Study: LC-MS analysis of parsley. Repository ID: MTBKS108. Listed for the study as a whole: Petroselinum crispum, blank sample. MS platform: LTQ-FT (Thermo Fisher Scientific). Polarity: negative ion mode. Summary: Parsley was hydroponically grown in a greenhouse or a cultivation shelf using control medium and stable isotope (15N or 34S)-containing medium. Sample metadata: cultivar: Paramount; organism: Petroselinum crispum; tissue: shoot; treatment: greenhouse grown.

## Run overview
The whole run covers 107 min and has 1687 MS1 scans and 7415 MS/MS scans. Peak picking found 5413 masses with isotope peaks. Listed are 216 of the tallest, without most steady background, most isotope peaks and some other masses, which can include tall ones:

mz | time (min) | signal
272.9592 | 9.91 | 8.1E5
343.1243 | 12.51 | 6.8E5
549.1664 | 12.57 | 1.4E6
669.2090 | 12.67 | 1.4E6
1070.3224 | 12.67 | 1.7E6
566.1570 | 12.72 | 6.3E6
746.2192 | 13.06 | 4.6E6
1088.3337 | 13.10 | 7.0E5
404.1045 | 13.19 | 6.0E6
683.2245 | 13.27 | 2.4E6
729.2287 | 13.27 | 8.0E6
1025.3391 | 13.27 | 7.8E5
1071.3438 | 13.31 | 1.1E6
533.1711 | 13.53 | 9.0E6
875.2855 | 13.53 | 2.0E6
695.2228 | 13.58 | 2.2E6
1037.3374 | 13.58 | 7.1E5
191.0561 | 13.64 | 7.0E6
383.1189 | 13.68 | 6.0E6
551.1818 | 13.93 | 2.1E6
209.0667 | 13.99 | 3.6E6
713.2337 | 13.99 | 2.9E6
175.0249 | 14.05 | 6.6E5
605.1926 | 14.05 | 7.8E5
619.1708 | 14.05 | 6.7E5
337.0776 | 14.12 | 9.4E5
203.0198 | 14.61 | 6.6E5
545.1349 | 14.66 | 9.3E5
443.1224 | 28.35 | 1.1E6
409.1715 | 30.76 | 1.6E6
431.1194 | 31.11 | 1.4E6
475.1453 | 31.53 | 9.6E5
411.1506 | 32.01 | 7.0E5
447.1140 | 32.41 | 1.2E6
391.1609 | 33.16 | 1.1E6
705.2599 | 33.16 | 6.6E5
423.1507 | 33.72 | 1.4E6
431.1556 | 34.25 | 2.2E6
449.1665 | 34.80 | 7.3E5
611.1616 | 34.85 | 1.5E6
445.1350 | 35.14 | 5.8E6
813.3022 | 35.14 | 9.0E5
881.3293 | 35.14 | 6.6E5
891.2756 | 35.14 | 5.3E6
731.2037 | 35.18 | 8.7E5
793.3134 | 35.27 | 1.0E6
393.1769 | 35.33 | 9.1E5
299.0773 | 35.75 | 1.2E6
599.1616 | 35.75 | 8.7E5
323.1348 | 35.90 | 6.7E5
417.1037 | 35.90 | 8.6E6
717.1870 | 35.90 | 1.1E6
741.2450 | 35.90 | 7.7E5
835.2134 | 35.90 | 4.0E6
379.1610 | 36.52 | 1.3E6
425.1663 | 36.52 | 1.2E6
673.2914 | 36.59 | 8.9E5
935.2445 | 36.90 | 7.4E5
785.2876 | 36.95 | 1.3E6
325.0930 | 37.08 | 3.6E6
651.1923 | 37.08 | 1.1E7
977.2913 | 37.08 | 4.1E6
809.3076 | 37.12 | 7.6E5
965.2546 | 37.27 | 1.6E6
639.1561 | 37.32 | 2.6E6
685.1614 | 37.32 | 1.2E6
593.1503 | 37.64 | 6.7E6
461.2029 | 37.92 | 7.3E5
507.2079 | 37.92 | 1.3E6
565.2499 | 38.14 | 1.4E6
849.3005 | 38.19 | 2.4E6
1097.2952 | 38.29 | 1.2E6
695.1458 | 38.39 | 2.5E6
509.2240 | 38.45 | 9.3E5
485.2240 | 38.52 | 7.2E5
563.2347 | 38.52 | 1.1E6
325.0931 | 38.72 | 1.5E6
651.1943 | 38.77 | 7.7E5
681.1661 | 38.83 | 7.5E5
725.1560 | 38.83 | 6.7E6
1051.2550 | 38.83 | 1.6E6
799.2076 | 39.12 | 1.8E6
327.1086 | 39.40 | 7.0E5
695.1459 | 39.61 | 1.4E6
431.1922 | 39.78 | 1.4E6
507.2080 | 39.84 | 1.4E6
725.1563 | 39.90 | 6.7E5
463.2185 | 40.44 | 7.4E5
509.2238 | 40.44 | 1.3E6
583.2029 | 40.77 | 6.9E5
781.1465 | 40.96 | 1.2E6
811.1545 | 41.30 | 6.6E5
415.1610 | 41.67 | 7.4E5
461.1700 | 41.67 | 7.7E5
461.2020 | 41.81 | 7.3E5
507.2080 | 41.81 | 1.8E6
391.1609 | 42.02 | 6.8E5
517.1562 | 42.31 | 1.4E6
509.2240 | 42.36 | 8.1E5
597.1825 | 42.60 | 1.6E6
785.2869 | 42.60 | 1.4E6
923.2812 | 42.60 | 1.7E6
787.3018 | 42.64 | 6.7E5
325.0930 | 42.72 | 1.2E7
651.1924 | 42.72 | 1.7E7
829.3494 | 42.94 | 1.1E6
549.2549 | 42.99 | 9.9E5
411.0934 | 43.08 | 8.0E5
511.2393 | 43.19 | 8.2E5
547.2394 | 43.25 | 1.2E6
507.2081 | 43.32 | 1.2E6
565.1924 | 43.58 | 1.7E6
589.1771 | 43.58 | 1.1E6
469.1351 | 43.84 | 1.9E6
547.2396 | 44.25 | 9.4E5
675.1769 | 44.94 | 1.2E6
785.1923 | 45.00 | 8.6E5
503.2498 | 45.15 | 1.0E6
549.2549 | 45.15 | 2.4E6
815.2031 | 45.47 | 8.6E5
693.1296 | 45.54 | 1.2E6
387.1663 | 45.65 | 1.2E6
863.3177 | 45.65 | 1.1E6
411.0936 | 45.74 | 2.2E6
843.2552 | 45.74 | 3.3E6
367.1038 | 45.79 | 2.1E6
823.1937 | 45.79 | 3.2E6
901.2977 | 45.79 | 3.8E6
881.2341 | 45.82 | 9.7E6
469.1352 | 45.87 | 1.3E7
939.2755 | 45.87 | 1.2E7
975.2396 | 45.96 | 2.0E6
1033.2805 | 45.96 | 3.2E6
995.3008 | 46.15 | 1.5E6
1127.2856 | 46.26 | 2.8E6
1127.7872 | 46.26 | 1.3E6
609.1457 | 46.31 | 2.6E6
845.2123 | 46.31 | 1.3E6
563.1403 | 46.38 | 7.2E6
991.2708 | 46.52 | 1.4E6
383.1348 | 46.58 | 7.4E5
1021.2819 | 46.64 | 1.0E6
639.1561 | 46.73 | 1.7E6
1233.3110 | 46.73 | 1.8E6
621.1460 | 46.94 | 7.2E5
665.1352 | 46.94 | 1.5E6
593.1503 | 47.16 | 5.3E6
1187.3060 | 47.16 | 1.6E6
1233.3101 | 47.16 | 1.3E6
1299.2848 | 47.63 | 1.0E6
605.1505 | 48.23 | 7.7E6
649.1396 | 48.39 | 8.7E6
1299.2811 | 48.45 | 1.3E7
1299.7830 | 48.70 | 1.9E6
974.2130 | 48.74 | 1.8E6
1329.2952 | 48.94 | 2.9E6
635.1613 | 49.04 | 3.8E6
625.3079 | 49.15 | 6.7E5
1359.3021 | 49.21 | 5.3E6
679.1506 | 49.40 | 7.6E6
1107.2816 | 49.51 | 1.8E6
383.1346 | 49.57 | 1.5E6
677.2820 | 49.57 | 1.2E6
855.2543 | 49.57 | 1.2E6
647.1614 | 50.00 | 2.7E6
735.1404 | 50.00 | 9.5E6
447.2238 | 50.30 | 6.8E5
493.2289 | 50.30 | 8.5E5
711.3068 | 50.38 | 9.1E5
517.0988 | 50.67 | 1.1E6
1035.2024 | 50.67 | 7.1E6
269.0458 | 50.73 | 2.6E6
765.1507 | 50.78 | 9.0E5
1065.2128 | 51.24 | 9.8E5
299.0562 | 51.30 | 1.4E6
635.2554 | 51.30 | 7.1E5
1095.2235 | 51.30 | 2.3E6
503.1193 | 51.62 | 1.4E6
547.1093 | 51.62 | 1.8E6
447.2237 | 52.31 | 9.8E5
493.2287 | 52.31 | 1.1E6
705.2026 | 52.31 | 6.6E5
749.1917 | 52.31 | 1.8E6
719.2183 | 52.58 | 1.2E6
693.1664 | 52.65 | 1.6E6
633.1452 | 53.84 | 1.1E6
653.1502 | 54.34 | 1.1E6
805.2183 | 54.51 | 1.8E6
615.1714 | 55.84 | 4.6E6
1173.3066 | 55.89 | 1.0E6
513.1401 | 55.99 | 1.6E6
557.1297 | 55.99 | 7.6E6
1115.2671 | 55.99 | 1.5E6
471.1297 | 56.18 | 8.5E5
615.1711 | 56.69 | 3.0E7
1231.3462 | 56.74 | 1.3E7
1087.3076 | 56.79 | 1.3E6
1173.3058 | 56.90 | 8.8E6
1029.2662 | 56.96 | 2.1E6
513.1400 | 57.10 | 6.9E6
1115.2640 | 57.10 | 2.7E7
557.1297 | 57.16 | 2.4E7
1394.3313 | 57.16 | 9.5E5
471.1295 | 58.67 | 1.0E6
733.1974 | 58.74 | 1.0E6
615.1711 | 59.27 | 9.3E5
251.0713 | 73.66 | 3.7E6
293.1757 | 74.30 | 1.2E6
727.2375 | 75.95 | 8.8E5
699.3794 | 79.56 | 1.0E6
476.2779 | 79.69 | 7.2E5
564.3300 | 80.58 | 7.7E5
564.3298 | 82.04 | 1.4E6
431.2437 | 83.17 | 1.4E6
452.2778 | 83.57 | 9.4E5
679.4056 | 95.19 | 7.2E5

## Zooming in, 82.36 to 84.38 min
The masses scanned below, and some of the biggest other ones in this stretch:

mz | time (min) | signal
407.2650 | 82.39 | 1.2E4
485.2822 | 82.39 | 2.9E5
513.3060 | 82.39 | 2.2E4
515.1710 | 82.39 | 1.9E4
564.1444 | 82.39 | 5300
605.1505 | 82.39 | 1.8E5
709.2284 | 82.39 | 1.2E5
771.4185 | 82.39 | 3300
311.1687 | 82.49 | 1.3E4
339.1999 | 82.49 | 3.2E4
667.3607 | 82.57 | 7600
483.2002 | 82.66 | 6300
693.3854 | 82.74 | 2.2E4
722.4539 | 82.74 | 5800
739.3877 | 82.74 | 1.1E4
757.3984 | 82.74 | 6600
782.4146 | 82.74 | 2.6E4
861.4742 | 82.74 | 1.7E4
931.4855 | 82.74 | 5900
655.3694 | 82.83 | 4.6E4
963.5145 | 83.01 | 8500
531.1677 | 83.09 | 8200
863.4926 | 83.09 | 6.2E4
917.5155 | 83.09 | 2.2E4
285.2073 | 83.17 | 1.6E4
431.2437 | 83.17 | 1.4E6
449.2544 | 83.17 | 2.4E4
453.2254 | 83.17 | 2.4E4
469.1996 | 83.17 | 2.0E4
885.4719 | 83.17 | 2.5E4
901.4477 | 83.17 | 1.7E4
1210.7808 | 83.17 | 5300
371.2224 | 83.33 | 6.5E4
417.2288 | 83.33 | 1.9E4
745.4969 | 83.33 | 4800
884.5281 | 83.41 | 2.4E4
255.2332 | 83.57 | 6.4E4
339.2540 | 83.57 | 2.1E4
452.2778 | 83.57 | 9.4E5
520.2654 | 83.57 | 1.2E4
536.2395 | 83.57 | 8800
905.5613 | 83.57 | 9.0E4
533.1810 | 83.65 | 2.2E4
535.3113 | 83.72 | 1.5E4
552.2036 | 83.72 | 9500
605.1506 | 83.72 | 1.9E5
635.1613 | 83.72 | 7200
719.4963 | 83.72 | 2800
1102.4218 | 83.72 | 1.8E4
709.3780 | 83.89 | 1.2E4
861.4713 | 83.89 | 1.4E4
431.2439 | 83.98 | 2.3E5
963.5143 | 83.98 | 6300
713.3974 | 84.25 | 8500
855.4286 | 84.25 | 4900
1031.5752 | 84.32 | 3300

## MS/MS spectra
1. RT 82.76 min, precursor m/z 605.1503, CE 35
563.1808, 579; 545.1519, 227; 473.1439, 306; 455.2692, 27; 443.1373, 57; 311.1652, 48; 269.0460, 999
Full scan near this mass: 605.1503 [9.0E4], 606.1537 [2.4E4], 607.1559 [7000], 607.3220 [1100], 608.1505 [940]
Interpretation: Ion C28H29O15-, likely [M-H]- of C28H30O15; structure open.
Annotated peaks:
  473.1439 C24H25O10-
  311.1652 C20H23O3-
  269.0460 C15H9O5-
Possible structures for C28H30O15 [M-H]- (probability):
  6''-Acetylapiin, CC(=O)OCC1OC(Oc2cc(O)c3c(=O)cc(-c4ccc(O)cc4)oc3c2)C(OC2OCC(O)(CO)C2O)C(O)C1O, p=0.16
  none of these, p=0.84

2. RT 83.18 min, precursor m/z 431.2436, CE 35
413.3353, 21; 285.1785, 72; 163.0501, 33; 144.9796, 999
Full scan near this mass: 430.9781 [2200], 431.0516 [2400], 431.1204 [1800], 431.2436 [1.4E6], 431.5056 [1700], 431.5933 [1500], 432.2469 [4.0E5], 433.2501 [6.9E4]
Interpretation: Ion formula probably C25H35O6-. A better scan would help confirm this. Some main peaks are unassigned, so the spectrum may be mixed.

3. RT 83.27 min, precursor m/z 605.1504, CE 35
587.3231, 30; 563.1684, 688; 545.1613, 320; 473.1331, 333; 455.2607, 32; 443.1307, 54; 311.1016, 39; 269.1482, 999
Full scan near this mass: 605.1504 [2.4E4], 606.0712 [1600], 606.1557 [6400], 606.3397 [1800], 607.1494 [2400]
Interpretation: Ion formula probably C28H29O15-. A better scan would help confirm this. Some main peaks are unassigned, so the spectrum may be mixed.

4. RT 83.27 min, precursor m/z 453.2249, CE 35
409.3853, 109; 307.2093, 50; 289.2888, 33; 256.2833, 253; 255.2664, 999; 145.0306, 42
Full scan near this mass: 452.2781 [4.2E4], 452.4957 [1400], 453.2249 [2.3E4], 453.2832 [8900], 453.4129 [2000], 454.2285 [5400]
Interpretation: Ion formula probably C25H34NaO6-. Another ion of the same compound would help confirm this. Some main peaks are unassigned, so the spectrum may be mixed.

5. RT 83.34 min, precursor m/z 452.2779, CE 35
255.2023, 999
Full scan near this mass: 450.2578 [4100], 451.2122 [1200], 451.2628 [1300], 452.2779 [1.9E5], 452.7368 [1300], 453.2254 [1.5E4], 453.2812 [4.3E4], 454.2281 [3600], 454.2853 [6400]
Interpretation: Ion formula probably C21H43NO7P-. A better scan would help confirm this. Some main peaks are unassigned, so the spectrum may be mixed.

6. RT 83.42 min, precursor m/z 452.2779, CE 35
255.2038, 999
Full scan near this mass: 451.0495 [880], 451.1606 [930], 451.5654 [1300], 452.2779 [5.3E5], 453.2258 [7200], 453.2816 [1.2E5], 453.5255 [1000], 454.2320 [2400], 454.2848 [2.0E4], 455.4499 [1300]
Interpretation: Ion formula probably C21H43NO7P-. A better scan would help confirm this.

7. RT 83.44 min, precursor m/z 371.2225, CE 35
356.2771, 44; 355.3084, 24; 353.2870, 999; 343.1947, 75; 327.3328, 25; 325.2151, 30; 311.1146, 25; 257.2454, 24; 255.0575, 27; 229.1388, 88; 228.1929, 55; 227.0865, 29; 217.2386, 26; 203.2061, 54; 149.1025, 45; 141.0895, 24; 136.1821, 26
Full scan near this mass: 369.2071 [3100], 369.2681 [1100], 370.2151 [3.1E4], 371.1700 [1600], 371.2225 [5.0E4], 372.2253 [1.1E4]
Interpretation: Ion formula probably C23H31O4-. A better scan would help confirm this. Some main peaks are unassigned, so the spectrum may be mixed.

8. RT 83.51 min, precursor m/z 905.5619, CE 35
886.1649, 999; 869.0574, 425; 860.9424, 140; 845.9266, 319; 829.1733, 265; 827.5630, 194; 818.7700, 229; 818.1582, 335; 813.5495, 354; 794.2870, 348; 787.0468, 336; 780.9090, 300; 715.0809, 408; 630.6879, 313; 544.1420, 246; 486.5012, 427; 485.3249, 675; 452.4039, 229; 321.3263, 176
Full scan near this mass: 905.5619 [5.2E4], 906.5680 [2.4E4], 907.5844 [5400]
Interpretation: Ion formula probably C42H87N2O14P2-. Another ion of the same compound would help confirm this. Some main peaks are unassigned, so the spectrum may be mixed.

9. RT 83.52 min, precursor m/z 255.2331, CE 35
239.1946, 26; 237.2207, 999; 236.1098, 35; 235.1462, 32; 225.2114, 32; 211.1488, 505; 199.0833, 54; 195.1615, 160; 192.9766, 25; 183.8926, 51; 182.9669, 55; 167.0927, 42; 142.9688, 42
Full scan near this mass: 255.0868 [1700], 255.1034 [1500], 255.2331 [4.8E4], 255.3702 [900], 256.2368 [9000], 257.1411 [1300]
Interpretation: Ion formula probably C16H31O2-. A better scan would help confirm this.

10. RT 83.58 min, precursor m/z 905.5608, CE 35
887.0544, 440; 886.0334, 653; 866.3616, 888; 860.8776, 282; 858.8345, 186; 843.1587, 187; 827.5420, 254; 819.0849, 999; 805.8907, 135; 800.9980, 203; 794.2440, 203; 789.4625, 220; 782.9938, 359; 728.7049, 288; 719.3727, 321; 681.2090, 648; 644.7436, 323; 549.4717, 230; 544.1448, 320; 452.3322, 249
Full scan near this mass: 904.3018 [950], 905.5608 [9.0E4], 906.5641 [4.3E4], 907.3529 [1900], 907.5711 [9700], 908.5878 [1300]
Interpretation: Ion formula probably C42H87N2O14P2-. Another ion of the same compound would help confirm this. Some main peaks are unassigned, so the spectrum may be mixed.

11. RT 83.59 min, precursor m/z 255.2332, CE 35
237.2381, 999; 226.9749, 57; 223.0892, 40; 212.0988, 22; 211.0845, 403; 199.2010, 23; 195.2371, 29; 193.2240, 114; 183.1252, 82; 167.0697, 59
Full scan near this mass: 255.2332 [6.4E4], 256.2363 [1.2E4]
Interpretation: Ion formula probably C16H31O2-. A better scan would help confirm this. Some main peaks are unassigned, so the spectrum may be mixed.

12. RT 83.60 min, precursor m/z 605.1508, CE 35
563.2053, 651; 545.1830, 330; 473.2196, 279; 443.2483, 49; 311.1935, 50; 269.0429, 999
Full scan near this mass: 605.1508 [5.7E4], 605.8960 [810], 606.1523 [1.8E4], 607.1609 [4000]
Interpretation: Composition C28H29O15-; not identified further. Some main peaks are unassigned, so the spectrum may be mixed.

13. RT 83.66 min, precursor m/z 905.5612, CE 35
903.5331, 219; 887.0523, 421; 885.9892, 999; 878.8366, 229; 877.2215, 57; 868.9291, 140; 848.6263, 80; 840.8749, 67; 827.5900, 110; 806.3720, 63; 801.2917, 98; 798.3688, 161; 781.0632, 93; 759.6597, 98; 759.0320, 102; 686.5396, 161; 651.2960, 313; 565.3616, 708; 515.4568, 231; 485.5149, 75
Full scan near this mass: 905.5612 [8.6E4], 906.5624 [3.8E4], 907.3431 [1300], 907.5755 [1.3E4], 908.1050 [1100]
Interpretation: Ion formula probably C42H87N2O14P2-. Another ion of the same compound would help confirm this. Some main peaks are unassigned, so the spectrum may be mixed.

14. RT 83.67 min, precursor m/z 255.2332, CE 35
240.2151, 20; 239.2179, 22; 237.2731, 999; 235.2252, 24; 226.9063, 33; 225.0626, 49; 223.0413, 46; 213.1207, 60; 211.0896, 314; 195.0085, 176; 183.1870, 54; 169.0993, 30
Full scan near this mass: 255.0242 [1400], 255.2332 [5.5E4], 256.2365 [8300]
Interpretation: Ion formula probably C16H31O2-. A better scan would help confirm this. Some main peaks are unassigned, so the spectrum may be mixed.

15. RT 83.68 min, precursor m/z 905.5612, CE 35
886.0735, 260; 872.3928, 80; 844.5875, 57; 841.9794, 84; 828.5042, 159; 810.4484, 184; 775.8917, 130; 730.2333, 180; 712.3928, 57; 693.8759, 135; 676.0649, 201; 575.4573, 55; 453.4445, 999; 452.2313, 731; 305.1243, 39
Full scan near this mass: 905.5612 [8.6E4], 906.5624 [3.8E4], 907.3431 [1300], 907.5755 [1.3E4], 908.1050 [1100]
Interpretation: A weak lead: LPE 16:0, C21H44NO7P, [2M-H]-. Another ion of the same compound would help confirm this.
Annotated peaks:
  575.4573 C31H64N2O5P-
  453.4445 C28H57N2O2-

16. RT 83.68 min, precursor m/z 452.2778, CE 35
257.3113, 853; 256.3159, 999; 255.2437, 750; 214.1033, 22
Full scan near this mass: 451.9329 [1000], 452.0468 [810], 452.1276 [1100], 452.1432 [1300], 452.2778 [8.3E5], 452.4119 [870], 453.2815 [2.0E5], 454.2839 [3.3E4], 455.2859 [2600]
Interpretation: Ion formula probably C21H43NO7P-. A better scan would help confirm this.

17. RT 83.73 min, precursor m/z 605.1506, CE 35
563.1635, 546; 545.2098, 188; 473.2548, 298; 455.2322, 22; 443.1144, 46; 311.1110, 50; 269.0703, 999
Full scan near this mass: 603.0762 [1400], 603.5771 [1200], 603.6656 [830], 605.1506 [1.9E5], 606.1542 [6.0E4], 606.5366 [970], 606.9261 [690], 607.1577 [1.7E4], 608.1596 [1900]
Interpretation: Ion formula probably C28H29O15-. A better scan would help confirm this. Some main peaks are unassigned, so the spectrum may be mixed.

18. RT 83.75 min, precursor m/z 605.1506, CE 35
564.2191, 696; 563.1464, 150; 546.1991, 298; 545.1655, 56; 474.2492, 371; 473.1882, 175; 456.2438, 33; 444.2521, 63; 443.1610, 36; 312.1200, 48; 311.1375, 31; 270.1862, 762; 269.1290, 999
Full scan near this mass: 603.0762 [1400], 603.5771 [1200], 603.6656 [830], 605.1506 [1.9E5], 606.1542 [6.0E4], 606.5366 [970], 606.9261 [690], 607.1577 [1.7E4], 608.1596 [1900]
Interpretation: Ion formula probably C28H29O15-. A better scan would help confirm this. Some main peaks are unassigned, so the spectrum may be mixed.

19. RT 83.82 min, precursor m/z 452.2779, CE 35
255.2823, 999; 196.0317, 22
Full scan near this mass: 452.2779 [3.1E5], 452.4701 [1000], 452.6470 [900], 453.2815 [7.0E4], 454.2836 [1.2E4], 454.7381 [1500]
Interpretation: Ion formula probably C21H43NO7P-.

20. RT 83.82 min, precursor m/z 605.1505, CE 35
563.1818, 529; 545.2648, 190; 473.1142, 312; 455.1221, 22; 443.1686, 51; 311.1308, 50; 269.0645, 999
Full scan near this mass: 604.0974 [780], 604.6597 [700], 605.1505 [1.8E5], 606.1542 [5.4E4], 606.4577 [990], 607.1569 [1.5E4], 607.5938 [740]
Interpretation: Ion formula probably C28H29O15-. A better scan would help confirm this. Some main peaks are unassigned, so the spectrum may be mixed.

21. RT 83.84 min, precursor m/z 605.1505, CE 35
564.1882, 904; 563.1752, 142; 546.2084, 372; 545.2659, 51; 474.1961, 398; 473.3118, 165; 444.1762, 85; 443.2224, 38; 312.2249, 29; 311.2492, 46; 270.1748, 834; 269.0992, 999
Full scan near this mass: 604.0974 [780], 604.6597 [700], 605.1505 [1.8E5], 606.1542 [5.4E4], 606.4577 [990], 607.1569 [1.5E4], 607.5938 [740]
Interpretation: Composition C28H29O15-; not identified further. A better scan would help confirm this. Some main peaks are unassigned, so the spectrum may be mixed.

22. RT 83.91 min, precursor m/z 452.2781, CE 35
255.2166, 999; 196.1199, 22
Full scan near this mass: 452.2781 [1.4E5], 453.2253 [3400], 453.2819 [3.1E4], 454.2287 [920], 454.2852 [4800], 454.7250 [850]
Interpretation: Ion formula probably C21H43NO7P-. A better scan would help confirm this.

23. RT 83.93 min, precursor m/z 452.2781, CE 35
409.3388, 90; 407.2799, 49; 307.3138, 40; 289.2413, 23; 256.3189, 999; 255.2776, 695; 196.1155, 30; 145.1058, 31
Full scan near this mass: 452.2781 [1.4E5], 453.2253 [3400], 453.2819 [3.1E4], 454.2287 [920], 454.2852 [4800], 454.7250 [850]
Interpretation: Ion formula probably C21H43NO7P-. A better scan would help confirm this. Some main peaks are unassigned, so the spectrum may be mixed.

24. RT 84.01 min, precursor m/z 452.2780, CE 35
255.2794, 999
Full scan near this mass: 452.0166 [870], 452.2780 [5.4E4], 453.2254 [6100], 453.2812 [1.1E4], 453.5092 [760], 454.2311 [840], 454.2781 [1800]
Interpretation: Ion formula probably C21H43NO7P-. A better scan would help confirm this.

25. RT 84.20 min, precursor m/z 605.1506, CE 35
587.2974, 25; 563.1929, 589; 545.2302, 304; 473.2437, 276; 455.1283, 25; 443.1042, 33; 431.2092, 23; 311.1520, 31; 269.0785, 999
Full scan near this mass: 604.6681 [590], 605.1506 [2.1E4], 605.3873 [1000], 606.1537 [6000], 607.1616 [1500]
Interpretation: Ion formula probably C28H29O15-. A better scan would help confirm this. Some main peaks are unassigned, so the spectrum may be mixed.

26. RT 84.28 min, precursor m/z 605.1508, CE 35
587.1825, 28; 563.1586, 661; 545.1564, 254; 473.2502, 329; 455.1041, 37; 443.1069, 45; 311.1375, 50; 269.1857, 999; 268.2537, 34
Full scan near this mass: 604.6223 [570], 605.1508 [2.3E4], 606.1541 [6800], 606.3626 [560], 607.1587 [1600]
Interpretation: Ion formula probably C28H29O15-. A better scan would help confirm this. Some main peaks are unassigned, so the spectrum may be mixed.

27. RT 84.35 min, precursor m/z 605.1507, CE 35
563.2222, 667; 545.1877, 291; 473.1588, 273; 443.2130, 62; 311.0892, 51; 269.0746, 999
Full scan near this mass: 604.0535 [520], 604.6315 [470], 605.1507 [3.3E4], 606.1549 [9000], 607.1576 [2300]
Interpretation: Composition C28H29O15-; not identified further. A better scan would help confirm this. Some main peaks are unassigned, so the spectrum may be mixed.

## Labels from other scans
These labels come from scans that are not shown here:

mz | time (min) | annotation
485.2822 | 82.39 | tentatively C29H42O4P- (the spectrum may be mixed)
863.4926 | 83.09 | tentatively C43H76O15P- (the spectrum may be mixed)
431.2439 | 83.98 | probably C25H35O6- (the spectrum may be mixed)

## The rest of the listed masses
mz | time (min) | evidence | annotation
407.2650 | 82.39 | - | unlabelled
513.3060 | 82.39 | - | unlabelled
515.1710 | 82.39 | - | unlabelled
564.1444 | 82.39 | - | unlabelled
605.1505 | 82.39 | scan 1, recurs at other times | probably C28H30O15 [M-H]- (perhaps background, or a peak's tail)
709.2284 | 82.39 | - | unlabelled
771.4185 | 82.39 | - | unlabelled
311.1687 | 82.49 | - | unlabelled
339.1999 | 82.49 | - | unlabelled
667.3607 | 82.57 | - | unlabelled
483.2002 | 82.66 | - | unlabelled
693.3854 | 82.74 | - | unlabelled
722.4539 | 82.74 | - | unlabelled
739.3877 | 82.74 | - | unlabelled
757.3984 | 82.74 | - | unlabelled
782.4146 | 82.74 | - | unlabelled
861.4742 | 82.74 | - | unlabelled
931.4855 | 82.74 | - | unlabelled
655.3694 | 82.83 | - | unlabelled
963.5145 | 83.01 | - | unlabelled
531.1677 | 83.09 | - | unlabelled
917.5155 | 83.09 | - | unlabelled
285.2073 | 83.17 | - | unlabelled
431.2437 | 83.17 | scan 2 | tentatively C25H35O6- (the spectrum may be mixed)
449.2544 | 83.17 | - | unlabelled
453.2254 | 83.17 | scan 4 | tentatively C25H34NaO6- (the spectrum may be mixed)
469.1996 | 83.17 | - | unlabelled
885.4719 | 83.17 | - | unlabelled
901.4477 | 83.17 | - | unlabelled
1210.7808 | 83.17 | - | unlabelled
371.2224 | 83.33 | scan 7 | tentatively C23H31O4- (the spectrum may be mixed)
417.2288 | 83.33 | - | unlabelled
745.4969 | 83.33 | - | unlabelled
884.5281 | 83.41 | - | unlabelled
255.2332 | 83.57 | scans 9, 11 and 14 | tentatively C16H31O2-
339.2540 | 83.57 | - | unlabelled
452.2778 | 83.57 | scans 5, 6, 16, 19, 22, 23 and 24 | tentatively C21H43NO7P- (the spectrum may be mixed)
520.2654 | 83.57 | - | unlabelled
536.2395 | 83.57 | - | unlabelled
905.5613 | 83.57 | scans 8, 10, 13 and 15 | tentatively LPE 16:0, C21H44NO7P [2M-H]-
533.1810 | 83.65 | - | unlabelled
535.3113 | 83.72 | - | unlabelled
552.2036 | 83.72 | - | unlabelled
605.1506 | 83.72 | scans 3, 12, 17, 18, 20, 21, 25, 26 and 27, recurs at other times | tentatively C28H29O15- (the spectrum may be mixed) (perhaps background, or a peak's tail)
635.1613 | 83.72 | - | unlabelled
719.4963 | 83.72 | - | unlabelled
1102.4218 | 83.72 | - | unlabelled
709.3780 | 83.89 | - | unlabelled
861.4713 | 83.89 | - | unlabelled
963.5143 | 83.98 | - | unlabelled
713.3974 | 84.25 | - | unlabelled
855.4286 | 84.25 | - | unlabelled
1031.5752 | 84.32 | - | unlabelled